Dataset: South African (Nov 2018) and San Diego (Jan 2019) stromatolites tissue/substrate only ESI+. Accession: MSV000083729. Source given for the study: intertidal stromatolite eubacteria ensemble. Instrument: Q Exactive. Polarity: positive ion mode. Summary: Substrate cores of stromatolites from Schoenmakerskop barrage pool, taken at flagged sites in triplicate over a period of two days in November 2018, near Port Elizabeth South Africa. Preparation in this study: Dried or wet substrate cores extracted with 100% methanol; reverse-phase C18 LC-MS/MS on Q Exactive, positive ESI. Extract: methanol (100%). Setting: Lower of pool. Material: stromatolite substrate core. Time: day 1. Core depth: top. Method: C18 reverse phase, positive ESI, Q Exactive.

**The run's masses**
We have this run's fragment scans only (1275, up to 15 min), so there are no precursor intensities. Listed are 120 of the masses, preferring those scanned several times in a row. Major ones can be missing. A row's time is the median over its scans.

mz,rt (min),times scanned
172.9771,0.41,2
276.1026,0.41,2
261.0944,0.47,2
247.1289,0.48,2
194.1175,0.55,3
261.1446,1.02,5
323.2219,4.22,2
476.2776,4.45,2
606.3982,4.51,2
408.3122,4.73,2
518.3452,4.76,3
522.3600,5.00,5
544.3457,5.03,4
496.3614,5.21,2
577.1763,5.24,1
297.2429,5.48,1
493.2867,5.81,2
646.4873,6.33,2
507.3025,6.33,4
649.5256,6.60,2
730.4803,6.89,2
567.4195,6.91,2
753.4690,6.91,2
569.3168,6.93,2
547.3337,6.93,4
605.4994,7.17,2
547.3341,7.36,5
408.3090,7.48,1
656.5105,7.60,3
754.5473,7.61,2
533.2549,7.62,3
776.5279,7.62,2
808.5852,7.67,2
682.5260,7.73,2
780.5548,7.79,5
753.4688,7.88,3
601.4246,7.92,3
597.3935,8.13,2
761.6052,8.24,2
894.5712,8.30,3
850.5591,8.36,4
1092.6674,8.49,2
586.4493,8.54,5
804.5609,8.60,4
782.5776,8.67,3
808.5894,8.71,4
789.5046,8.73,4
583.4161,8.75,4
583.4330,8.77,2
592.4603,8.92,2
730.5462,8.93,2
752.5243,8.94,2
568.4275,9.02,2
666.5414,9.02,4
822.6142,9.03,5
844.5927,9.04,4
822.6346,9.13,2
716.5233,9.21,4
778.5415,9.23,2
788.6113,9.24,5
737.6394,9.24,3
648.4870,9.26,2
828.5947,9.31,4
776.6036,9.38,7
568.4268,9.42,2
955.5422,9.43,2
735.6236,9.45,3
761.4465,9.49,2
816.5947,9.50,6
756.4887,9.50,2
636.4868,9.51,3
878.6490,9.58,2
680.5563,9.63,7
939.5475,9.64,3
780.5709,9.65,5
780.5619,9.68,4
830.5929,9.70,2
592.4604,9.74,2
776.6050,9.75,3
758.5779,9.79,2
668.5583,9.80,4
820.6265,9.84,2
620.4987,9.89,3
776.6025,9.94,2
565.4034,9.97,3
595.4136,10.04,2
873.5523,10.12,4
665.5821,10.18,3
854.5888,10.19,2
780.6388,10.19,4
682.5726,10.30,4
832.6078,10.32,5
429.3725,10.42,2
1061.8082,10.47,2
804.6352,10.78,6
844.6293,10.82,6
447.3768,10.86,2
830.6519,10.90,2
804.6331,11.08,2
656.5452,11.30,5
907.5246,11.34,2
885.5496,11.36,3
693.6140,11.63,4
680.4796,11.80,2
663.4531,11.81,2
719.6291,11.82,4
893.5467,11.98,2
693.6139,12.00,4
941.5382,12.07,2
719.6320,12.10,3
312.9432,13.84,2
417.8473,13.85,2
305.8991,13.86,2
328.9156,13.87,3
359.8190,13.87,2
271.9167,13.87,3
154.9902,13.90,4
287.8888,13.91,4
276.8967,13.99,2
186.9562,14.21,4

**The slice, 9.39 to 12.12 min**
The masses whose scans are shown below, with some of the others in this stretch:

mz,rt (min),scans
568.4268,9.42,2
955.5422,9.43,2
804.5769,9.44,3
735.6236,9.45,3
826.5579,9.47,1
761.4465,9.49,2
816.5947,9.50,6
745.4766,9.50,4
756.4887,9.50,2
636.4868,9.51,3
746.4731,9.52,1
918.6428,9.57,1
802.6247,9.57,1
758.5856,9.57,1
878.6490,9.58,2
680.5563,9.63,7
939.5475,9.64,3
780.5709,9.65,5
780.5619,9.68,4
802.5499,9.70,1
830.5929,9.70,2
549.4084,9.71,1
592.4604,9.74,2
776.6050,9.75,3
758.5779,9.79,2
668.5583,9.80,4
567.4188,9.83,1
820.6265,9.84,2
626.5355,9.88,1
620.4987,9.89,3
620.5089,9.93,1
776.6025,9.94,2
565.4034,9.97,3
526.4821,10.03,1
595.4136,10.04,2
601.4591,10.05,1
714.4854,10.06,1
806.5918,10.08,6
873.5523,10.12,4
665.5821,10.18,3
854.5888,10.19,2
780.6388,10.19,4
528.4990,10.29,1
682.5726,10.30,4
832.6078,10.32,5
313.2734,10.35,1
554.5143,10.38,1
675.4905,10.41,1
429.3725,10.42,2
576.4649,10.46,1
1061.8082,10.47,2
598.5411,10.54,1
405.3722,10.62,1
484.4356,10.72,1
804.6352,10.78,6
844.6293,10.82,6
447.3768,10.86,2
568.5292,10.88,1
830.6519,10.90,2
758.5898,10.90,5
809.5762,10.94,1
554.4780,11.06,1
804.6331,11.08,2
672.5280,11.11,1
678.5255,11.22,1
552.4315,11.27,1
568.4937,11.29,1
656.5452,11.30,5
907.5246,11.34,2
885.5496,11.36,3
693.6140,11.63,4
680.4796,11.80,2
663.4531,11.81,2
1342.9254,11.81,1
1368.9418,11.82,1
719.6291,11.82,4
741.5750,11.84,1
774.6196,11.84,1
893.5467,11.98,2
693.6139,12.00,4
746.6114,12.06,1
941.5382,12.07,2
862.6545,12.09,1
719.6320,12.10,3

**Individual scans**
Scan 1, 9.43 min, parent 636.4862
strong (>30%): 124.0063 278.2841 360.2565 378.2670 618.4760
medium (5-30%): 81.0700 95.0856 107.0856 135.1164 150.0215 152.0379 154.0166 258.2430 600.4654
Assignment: C34H70NO7S+; most likely C34H69NO7S as [M+H]+. No structure assigned. Estimated probability 0.77.
Peak formulas, by exact mass: m/z 81.0700 C6H9+; m/z 95.0856 C7H11+; m/z 107.0856 C8H11+; m/z 124.0063 C2H6NO3S+; m/z 135.1164 C10H15+; m/z 150.0215 C4H8NO3S+; m/z 152.0379 C4H10NO3S+; m/z 154.0166 C3H8NO4S+; m/z 258.2430 C15H32NO2+; m/z 278.2841 C19H36N+; m/z 360.2565 C19H38NO3S+; m/z 378.2670 C19H40NO4S+; m/z 600.4654 C34H66NO5S+ (2 H2O lost); m/z 618.4760 C34H68NO6S+ (H2O lost)

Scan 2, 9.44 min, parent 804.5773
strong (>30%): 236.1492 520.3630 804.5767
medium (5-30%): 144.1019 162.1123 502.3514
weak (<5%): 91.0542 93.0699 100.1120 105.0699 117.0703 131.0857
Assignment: [M+H]+ of DGTS 40:10, C50H77NO7 (rule-based lipid annotation). Sum composition; the individual chains are not resolved.
Peak formulas, by exact mass: m/z 91.0542 C7H7+; m/z 144.1019 C7H14NO2+; m/z 162.1123 C7H16NO3+; m/z 236.1492 C10H22NO5+; m/z 502.3514 C30H48NO5+; m/z 520.3630 C30H50NO6+; m/z 804.5767 C50H78NO7+ precursor

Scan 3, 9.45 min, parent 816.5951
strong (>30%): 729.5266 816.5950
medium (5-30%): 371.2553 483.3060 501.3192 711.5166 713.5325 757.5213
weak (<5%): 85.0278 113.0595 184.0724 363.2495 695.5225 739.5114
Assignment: Precursor loses C3H9N to 757.5213. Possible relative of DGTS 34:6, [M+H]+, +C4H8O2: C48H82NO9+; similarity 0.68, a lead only.

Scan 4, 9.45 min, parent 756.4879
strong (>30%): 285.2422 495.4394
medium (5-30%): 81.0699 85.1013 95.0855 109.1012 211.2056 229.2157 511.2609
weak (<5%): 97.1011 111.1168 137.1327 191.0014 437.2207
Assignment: Likely the lipid SQDG 28:0 (C37H70O12S, [M+NH4]+). Estimated probability 0.89.
Peak formulas, by exact mass: m/z 81.0699 C6H9+; m/z 85.1013 C6H13+; m/z 95.0855 C7H11+; m/z 97.1011 C7H13+; m/z 109.1012 C8H13+; m/z 191.0014 C6H7O5S+; m/z 211.2056 C14H27O+; m/z 229.2157 C14H29O2+; m/z 285.2422 C17H33O3+; m/z 495.4394 C31H59O4+

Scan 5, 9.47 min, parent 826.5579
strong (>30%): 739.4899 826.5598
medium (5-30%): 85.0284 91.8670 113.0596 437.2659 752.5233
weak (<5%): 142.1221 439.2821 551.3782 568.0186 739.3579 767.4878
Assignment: Elutes with scan 2, and the two masses fit one molecule, C50H77NO7, as [M+H]+ there and [M+Na]+ here. So this ion is probably C50H77NNaO7+.
Peak formulas, by exact mass: m/z 85.0284 C4H5O2+; m/z 113.0596 C6H9O2+; m/z 437.2659 C26H38NaO4+; m/z 826.5598 C50H77NNaO7+ precursor

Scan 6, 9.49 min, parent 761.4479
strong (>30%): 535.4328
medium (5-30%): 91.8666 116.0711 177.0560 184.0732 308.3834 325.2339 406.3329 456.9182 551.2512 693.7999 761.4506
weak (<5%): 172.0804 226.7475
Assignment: Elutes with scan 4, and together they fit one molecule, C37H70O12S, as [M+NH4]+ there and [M+Na]+ here. Likely the lipid SQDG 28:0 (C37H70O12S, [M+Na]+). Another ion of the same compound would help confirm this. Estimated probability 0.83.
Peak formulas, by exact mass: m/z 325.2339 C17H34NaO4+; m/z 761.4506 C37H70NaO12S+ precursor

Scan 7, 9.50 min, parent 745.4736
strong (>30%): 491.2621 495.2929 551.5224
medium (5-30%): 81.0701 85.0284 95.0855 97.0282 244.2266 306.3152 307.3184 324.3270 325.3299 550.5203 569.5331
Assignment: Low-mass fragments fit 95.0855 C7H11+, 85.0284 C4H5O2+, 81.0701 C6H9+.

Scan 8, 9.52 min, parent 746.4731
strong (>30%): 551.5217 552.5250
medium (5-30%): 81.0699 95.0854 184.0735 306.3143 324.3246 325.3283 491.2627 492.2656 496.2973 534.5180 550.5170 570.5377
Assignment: Low-mass fragments fit 95.0854 C7H11+, 81.0699 C6H9+.

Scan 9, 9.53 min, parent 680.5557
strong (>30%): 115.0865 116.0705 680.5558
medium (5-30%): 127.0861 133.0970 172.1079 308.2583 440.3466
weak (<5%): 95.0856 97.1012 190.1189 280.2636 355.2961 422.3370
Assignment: Tentative composition C39H74N3O6+. Estimated probability 0.58.
Peak formulas, by exact mass: m/z 115.0865 C5H11N2O+; m/z 116.0705 C5H10NO2+; m/z 127.0861 C6H11N2O+; m/z 133.0970 C5H13N2O2+; m/z 172.1079 C7H14N3O2+; m/z 280.2636 C18H34NO+; m/z 308.2583 C19H34NO2+; m/z 355.2961 C20H39N2O3+; m/z 440.3466 C24H46N3O4+; m/z 680.5558 C39H74N3O6+ precursor

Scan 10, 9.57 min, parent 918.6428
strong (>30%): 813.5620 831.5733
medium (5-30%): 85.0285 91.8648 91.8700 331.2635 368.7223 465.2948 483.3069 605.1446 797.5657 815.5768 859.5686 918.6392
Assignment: Precursor loses C3H9N to 859.5686. Low-mass fragments fit 85.0285 C4H5O2+.

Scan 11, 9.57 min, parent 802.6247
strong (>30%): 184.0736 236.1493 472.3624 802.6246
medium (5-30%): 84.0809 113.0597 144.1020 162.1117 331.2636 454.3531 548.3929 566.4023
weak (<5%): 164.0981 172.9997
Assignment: Low-mass fragments fit 144.1020 C7H14NO2+, 84.0809 C5H10N+.

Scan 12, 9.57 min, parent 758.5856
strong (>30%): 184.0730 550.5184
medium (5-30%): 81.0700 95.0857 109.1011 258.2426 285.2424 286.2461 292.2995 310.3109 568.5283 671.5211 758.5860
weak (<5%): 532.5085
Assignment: Low-mass fragments fit 109.1011 C8H13+, 95.0857 C7H11+, 81.0700 C6H9+.

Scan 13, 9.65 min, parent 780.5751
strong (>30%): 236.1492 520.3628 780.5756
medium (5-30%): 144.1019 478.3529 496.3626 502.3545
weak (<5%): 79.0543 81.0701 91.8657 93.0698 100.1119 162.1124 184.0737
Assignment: [M+H]+ of DGTS 38:8, C48H77NO7 (rule-based lipid annotation).
Peak formulas, by exact mass: m/z 144.1019 C7H14NO2+; m/z 162.1124 C7H16NO3+; m/z 236.1492 C10H22NO5+; m/z 478.3529 C28H48NO5+; m/z 496.3626 C28H50NO6+; m/z 502.3545 C30H48NO5+; m/z 520.3628 C30H50NO6+; m/z 780.5756 C48H78NO7+ precursor

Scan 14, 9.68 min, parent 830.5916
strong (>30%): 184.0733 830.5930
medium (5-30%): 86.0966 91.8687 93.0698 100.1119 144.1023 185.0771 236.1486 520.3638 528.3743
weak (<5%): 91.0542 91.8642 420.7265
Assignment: DGTS 42:11, C52H79NO7, [M+H]+; DGTS or DGTA betaine lipid by its class-specific fragments.
Peak formulas, by exact mass: m/z 91.0542 C7H7+; m/z 93.0698 C7H9+; m/z 100.1119 C6H14N+; m/z 144.1023 C7H14NO2+; m/z 236.1486 C10H22NO5+; m/z 520.3638 C30H50NO6+; m/z 830.5930 C52H80NO7+ precursor

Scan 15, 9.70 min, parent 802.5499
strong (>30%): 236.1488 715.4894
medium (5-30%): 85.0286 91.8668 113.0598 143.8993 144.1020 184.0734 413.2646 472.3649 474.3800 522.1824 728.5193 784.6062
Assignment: Appears at about the same time as scan 13, and together they fit one molecule, C48H77NO7, as [M+H]+ there and [M+Na]+ here. From this scan alone: Low-mass fragments fit 144.1020 C7H14NO2+, 113.0598 C6H9O2+, 85.0286 C4H5O2+.

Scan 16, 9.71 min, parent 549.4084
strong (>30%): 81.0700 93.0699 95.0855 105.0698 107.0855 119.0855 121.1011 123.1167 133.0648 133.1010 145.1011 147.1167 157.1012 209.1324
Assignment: Tentative composition C40H53O+. Estimated probability 0.76. Class: Prenol lipids.
Peak formulas, by exact mass: m/z 81.0700 C6H9+; m/z 93.0699 C7H9+; m/z 95.0855 C7H11+; m/z 105.0698 C8H9+; m/z 107.0855 C8H11+; m/z 119.0855 C9H11+; m/z 121.1011 C9H13+; m/z 123.1167 C9H15+; m/z 133.0648 C9H9O+; m/z 133.1010 C10H13+; m/z 145.1011 C11H13+; m/z 147.1167 C11H15+; m/z 157.1012 C12H13+; m/z 209.1324 C16H17+

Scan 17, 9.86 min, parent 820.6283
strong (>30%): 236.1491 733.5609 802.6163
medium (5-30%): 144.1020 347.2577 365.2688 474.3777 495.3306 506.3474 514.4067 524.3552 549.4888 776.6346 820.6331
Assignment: Precursor loses H2O to 802.6163. Low-mass fragments fit 144.1020 C7H14NO2+.

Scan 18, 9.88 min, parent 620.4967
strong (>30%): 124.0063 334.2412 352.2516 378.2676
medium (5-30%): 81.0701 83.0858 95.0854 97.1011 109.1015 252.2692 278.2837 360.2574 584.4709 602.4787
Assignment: C34H70NO6S+; most likely C34H69NO6S as [M+H]+. No structure assigned. Estimated probability 0.93. Class: Fatty Acyls.
Peak formulas, by exact mass: m/z 81.0701 C6H9+; m/z 83.0858 C6H11+; m/z 95.0854 C7H11+; m/z 97.1011 C7H13+; m/z 109.1015 C8H13+; m/z 124.0063 C2H6NO3S+; m/z 252.2692 C17H34N+; m/z 278.2837 C19H36N+; m/z 334.2412 C17H36NO3S+; m/z 352.2516 C17H38NO4S+; m/z 360.2574 C19H38NO3S+; m/z 378.2676 C19H40NO4S+; m/z 584.4709 C34H66NO4S+ (2 H2O lost); m/z 602.4787 C34H68NO5S+ (H2O lost)
Possible structures for C34H69NO6S [M+H]+ (probability): Sulfobacin A, CC(C)CCCCCCCCCCCC(O)CC(=O)NC(CS(=O)(=O)O)C(O)CCCCCCCCCCCC(C)C, p=0.41; CCCCCCCCCCCCCCCC(O)C(=O)NC(CS(=O)(=O)O)C(O)CCCCCCCCCCCCCC, p=0.08; none of these, p=0.51

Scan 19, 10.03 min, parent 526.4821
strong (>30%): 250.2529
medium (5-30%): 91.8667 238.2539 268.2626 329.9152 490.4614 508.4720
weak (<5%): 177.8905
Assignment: Ion formula C32H64NO4+; adduct and structure open. Estimated probability 1.00.
Peak formulas, by exact mass: m/z 238.2539 C16H32N+; m/z 250.2529 C17H32N+; m/z 268.2626 C17H34NO+; m/z 490.4614 C32H60NO2+ (2 H2O lost); m/z 508.4720 C32H62NO3+ (H2O lost)

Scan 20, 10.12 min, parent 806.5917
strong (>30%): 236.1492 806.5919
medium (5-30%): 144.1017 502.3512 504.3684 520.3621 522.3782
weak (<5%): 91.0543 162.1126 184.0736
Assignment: Level 3: DGTS 40:9 | C50H79NO7 | [M+H]+.
Peak formulas, by exact mass: m/z 144.1017 C7H14NO2+; m/z 162.1126 C7H16NO3+; m/z 236.1492 C10H22NO5+; m/z 502.3512 C30H48NO5+; m/z 504.3684 C30H50NO5+; m/z 520.3621 C30H50NO6+; m/z 522.3782 C30H52NO6+; m/z 806.5919 C50H80NO7+ precursor

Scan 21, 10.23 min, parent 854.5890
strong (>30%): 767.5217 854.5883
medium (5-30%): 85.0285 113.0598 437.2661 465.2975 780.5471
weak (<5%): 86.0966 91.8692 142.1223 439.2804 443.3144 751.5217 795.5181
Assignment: Tentative composition C52H81NNaO7+.
Peak formulas, by exact mass: m/z 85.0285 C4H5O2+; m/z 113.0598 C6H9O2+; m/z 142.1223 C8H16NO+; m/z 437.2661 C26H38NaO4+; m/z 854.5883 C52H81NNaO7+ precursor

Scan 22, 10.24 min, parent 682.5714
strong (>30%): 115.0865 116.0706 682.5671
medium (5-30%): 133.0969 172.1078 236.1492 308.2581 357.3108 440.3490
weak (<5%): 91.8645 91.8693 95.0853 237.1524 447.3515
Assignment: Low-mass fragments fit 172.1078 C7H14N3O2+, 133.0969 C5H13N2O2+, 116.0706 C5H10NO2+, 115.0865 C5H11N2O+.

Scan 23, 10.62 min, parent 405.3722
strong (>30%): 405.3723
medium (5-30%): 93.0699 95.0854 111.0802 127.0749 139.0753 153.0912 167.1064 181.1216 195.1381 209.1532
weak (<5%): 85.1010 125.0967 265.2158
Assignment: Precursor ion composition C27H49O2+; no structure assigned.
Peak formulas, by exact mass: m/z 85.1010 C6H13+; m/z 93.0699 C7H9+; m/z 95.0854 C7H11+; m/z 111.0802 C7H11O+; m/z 125.0967 C8H13O+; m/z 127.0749 C7H11O2+; m/z 139.0753 C8H11O2+; m/z 153.0912 C9H13O2+; m/z 167.1064 C10H15O2+; m/z 181.1216 C11H17O2+; m/z 195.1381 C12H19O2+; m/z 209.1532 C13H21O2+; m/z 265.2158 C17H29O2+; m/z 405.3723 C27H49O2+ precursor

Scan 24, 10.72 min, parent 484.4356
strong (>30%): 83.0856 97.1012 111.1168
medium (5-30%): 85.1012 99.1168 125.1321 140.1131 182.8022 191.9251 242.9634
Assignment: Tentative composition C29H58NO4+. Estimated probability 0.50.
Peak formulas, by exact mass: m/z 83.0856 C6H11+; m/z 85.1012 C6H13+; m/z 97.1012 C7H13+; m/z 99.1168 C7H15+; m/z 111.1168 C8H15+; m/z 125.1321 C9H17+

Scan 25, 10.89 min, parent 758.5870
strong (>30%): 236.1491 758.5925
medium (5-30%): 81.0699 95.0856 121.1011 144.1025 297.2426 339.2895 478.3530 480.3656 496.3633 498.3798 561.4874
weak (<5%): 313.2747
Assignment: Low-mass fragments fit 144.1025 C7H14NO2+, 121.1011 C9H13+, 95.0856 C7H11+, 81.0699 C6H9+.

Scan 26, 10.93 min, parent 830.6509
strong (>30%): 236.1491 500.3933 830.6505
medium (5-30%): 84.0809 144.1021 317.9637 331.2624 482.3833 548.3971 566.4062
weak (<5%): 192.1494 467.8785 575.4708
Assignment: Low-mass fragments fit 144.1021 C7H14NO2+, 84.0809 C5H10N+.

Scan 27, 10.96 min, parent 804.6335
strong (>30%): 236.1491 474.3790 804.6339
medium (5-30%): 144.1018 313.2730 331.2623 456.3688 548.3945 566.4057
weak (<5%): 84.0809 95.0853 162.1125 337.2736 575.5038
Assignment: Low-mass fragments fit 162.1125 C7H16NO3+, 84.0809 C5H10N+.

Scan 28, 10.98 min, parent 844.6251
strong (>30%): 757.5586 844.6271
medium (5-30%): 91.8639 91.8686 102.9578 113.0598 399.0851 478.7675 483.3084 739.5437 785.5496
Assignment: Precursor loses C3H9N to 785.5496. Low-mass fragments fit 113.0598 C6H9O2+.

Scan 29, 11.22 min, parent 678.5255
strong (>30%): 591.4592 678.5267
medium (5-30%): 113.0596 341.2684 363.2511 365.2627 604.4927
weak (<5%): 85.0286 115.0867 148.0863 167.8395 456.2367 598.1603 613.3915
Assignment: Tentative composition C38H73NNaO7+.
Peak formulas, by exact mass: m/z 113.0596 C6H9O2+; m/z 341.2684 C20H37O4+; m/z 678.5267 C38H73NNaO7+ precursor

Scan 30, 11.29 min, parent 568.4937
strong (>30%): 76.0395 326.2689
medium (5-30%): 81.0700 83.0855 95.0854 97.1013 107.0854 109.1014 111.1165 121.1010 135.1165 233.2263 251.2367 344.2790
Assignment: C34H66NO5+; most likely C34H65NO5 as [M+H]+. No structure assigned. Estimated probability 1.00. Class: Carboxylic acids and derivatives.
Peak formulas, by exact mass: m/z 76.0395 C2H6NO2+; m/z 81.0700 C6H9+; m/z 83.0855 C6H11+; m/z 95.0854 C7H11+; m/z 97.1013 C7H13+; m/z 107.0854 C8H11+; m/z 109.1014 C8H13+; m/z 111.1165 C8H15+; m/z 121.1010 C9H13+; m/z 135.1165 C10H15+; m/z 233.2263 C17H29+; m/z 251.2367 C17H31O+; m/z 326.2689 C19H36NO3+; m/z 344.2790 C19H38NO4+
Possible structures for C34H65NO5 [M+H]+ (probability): CC(C)CCCCCCCCCCCC(=O)OC(CCCCCCCCCCCC(C)C)CC(=O)NCC(=O)O, p=0.48; none of these, p=0.52

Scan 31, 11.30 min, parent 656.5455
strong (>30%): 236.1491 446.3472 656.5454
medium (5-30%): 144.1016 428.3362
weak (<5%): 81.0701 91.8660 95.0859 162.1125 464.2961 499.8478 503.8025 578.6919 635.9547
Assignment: DGTS or DGTA betaine lipid; DGTS 28:0; C38H73NO7; [M+H]+.
Peak formulas, by exact mass: m/z 144.1016 C7H14NO2+; m/z 236.1491 C10H22NO5+; m/z 428.3362 C24H46NO5+; m/z 446.3472 C24H48NO6+; m/z 656.5454 C38H74NO7+ precursor

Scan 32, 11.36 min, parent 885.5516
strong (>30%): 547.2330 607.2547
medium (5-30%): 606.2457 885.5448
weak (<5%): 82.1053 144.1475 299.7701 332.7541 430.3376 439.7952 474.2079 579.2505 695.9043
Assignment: Tentatively Pheophytin-b, C=Cc1c(C)c2cc3nc(c4c5[nH]c(cc6nc(cc1[nH]2)C(C=O)=C6CC)c(C)c5C(=O)C4C(=O)OC)C(CCC(=O)OCC=C(C)CCCC(C)CCCC(C)CCCC(C)C)C3C or a related isomer (C55H72N4O6, [M+H]+). Estimated probability 0.65. Class: Tetrapyrroles and derivatives.
Peak formulas, by exact mass: m/z 547.2330 C33H31N4O4+; m/z 606.2457 C35H34N4O6+•; m/z 607.2547 C35H35N4O6+; m/z 885.5448 C55H73N4O6+ precursor

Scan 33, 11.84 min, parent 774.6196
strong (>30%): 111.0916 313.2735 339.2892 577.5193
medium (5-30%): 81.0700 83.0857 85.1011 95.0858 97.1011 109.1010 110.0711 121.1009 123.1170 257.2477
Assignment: Low-mass fragments fit 123.1170 C9H15+, 121.1009 C9H13+, 111.0916 C6H11N2+, 110.0711 C5H8N3+, 109.1010 C8H13+, 97.1011 C7H13+, 95.0858 C7H11+, 85.1011 C6H13+, 83.0857 C6H11+, 81.0700 C6H9+.

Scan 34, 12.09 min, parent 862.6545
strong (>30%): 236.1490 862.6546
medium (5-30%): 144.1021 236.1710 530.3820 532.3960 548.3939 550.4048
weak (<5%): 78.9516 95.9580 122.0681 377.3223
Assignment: Lipid: DGTS 44:9 (C54H87NO7, [M+H]+). Only the total of carbons and double bonds is known.
Peak formulas, by exact mass: m/z 144.1021 C7H14NO2+; m/z 236.1490 C10H22NO5+; m/z 377.3223 C28H41+; m/z 530.3820 C32H52NO5+; m/z 548.3939 C32H54NO6+; m/z 862.6546 C54H88NO7+ precursor

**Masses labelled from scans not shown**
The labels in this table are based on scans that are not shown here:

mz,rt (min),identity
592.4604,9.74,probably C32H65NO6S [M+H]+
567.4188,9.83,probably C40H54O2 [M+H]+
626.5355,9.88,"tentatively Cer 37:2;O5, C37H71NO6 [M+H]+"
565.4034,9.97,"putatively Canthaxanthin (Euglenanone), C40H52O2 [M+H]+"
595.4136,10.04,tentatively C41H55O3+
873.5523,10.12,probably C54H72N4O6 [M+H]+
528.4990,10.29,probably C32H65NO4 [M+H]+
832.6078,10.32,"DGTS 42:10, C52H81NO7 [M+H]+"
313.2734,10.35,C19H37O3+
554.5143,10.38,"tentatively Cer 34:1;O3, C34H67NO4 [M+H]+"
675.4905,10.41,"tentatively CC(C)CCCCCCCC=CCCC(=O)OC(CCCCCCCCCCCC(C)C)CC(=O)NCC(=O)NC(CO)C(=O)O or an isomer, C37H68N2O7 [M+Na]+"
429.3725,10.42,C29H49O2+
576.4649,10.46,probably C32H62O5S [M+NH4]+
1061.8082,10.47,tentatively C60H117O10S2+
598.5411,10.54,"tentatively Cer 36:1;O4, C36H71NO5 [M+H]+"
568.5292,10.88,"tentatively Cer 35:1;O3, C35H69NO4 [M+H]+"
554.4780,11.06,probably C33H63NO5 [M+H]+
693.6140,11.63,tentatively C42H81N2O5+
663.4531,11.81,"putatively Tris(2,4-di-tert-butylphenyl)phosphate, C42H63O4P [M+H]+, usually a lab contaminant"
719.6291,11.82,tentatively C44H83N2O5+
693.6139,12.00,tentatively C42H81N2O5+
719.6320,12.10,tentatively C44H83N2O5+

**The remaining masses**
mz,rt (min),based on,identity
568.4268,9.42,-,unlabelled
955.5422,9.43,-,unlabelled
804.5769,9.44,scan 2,"DGTS 40:10, C50H77NO7 [M+H]+"
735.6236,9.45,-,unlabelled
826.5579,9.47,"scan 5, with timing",probably [M+Na]+ of the molecule that gives 804.5769 (DGTS 40:10)
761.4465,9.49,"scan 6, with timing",probably [M+Na]+ of the molecule that gives 756.4887 (likely SQDG 28:0)
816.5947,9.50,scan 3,unlabelled
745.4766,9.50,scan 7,unlabelled
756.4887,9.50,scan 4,"likely SQDG 28:0, C37H70O12S [M+NH4]+"
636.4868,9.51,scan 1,probably C34H69NO7S [M+H]+
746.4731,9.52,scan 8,unlabelled
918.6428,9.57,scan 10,unlabelled
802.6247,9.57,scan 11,unlabelled
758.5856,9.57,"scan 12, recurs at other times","unlabelled (perhaps background, or a peak's tail)"
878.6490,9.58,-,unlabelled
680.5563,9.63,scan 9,tentatively C39H74N3O6+
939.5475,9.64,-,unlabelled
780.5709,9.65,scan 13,"DGTS 38:8, C48H77NO7 [M+H]+"
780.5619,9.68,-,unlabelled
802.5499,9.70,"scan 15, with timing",probably [M+Na]+ of the molecule that gives 780.5709 (DGTS 38:8)
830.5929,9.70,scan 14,"DGTS 42:11, C52H79NO7 [M+H]+"
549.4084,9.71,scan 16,tentatively C40H53O+
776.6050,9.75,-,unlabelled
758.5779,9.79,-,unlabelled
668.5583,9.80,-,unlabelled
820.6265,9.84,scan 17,unlabelled
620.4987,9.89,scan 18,probably C34H69NO6S [M+H]+
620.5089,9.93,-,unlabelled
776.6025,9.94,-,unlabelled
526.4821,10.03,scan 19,C32H64NO4+
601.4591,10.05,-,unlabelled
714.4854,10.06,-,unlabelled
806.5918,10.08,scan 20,"DGTS 40:9, C50H79NO7 [M+H]+"
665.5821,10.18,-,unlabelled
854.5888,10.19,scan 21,tentatively C52H81NNaO7+
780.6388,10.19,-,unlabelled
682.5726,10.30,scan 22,unlabelled
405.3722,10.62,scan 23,C27H49O2+
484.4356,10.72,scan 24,tentatively C29H58NO4+
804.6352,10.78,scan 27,unlabelled
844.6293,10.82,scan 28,unlabelled
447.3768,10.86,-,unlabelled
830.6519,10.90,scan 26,unlabelled
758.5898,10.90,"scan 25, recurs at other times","unlabelled (perhaps background, or a peak's tail)"
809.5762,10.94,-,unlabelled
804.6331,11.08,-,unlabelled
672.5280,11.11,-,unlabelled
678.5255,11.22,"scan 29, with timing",probably [M+Na]+ of the molecule that gives 656.5452 (DGTS 28:0)
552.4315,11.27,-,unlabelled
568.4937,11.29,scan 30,probably C34H65NO5 [M+H]+
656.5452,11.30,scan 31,"DGTS 28:0, C38H73NO7 [M+H]+"
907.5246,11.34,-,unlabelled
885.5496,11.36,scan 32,"tentatively Pheophytin-b or an isomer, C55H72N4O6 [M+H]+"
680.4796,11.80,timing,"probably [M+NH4]+ of the molecule that gives 663.4531 (putatively Tris(2,4-di-tert-butylphenyl)phosphate), usually a lab contaminant"
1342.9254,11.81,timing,"probably [2M+NH4]+ of the molecule that gives 663.4531 (putatively Tris(2,4-di-tert-butylphenyl)phosphate), usually a lab contaminant"
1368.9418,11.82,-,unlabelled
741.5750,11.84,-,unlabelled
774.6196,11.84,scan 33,unlabelled
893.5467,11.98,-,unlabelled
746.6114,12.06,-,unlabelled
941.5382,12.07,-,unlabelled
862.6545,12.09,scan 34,"DGTS 44:9, C54H87NO7 [M+H]+"

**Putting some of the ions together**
- At 9.44 min, 2 masses probably come from one molecule, DGTS 40:10 (C50H77NO7): 804.5769 [M+H]+ and 826.5579 [M+Na]+.
- At 9.50 min, 2 masses probably come from one molecule, likely SQDG 28:0 (C37H70O12S): 756.4887 [M+NH4]+ and 761.4465 [M+Na]+.
- At 9.65 min, 2 masses probably come from one molecule, DGTS 38:8 (C48H77NO7): 780.5709 [M+H]+ and 802.5499 [M+Na]+.
- At 11.30 min, 2 masses probably come from one molecule, DGTS 28:0 (C38H73NO7): 656.5452 [M+H]+ and 678.5255 [M+Na]+.
- At 11.81 min, 3 masses probably come from one molecule, putatively Tris(2,4-di-tert-butylphenyl)phosphate (C42H63O4P), usually a lab contaminant: 663.4531 [M+H]+, 680.4796 [M+NH4]+ and 1342.9254 [2M+NH4]+.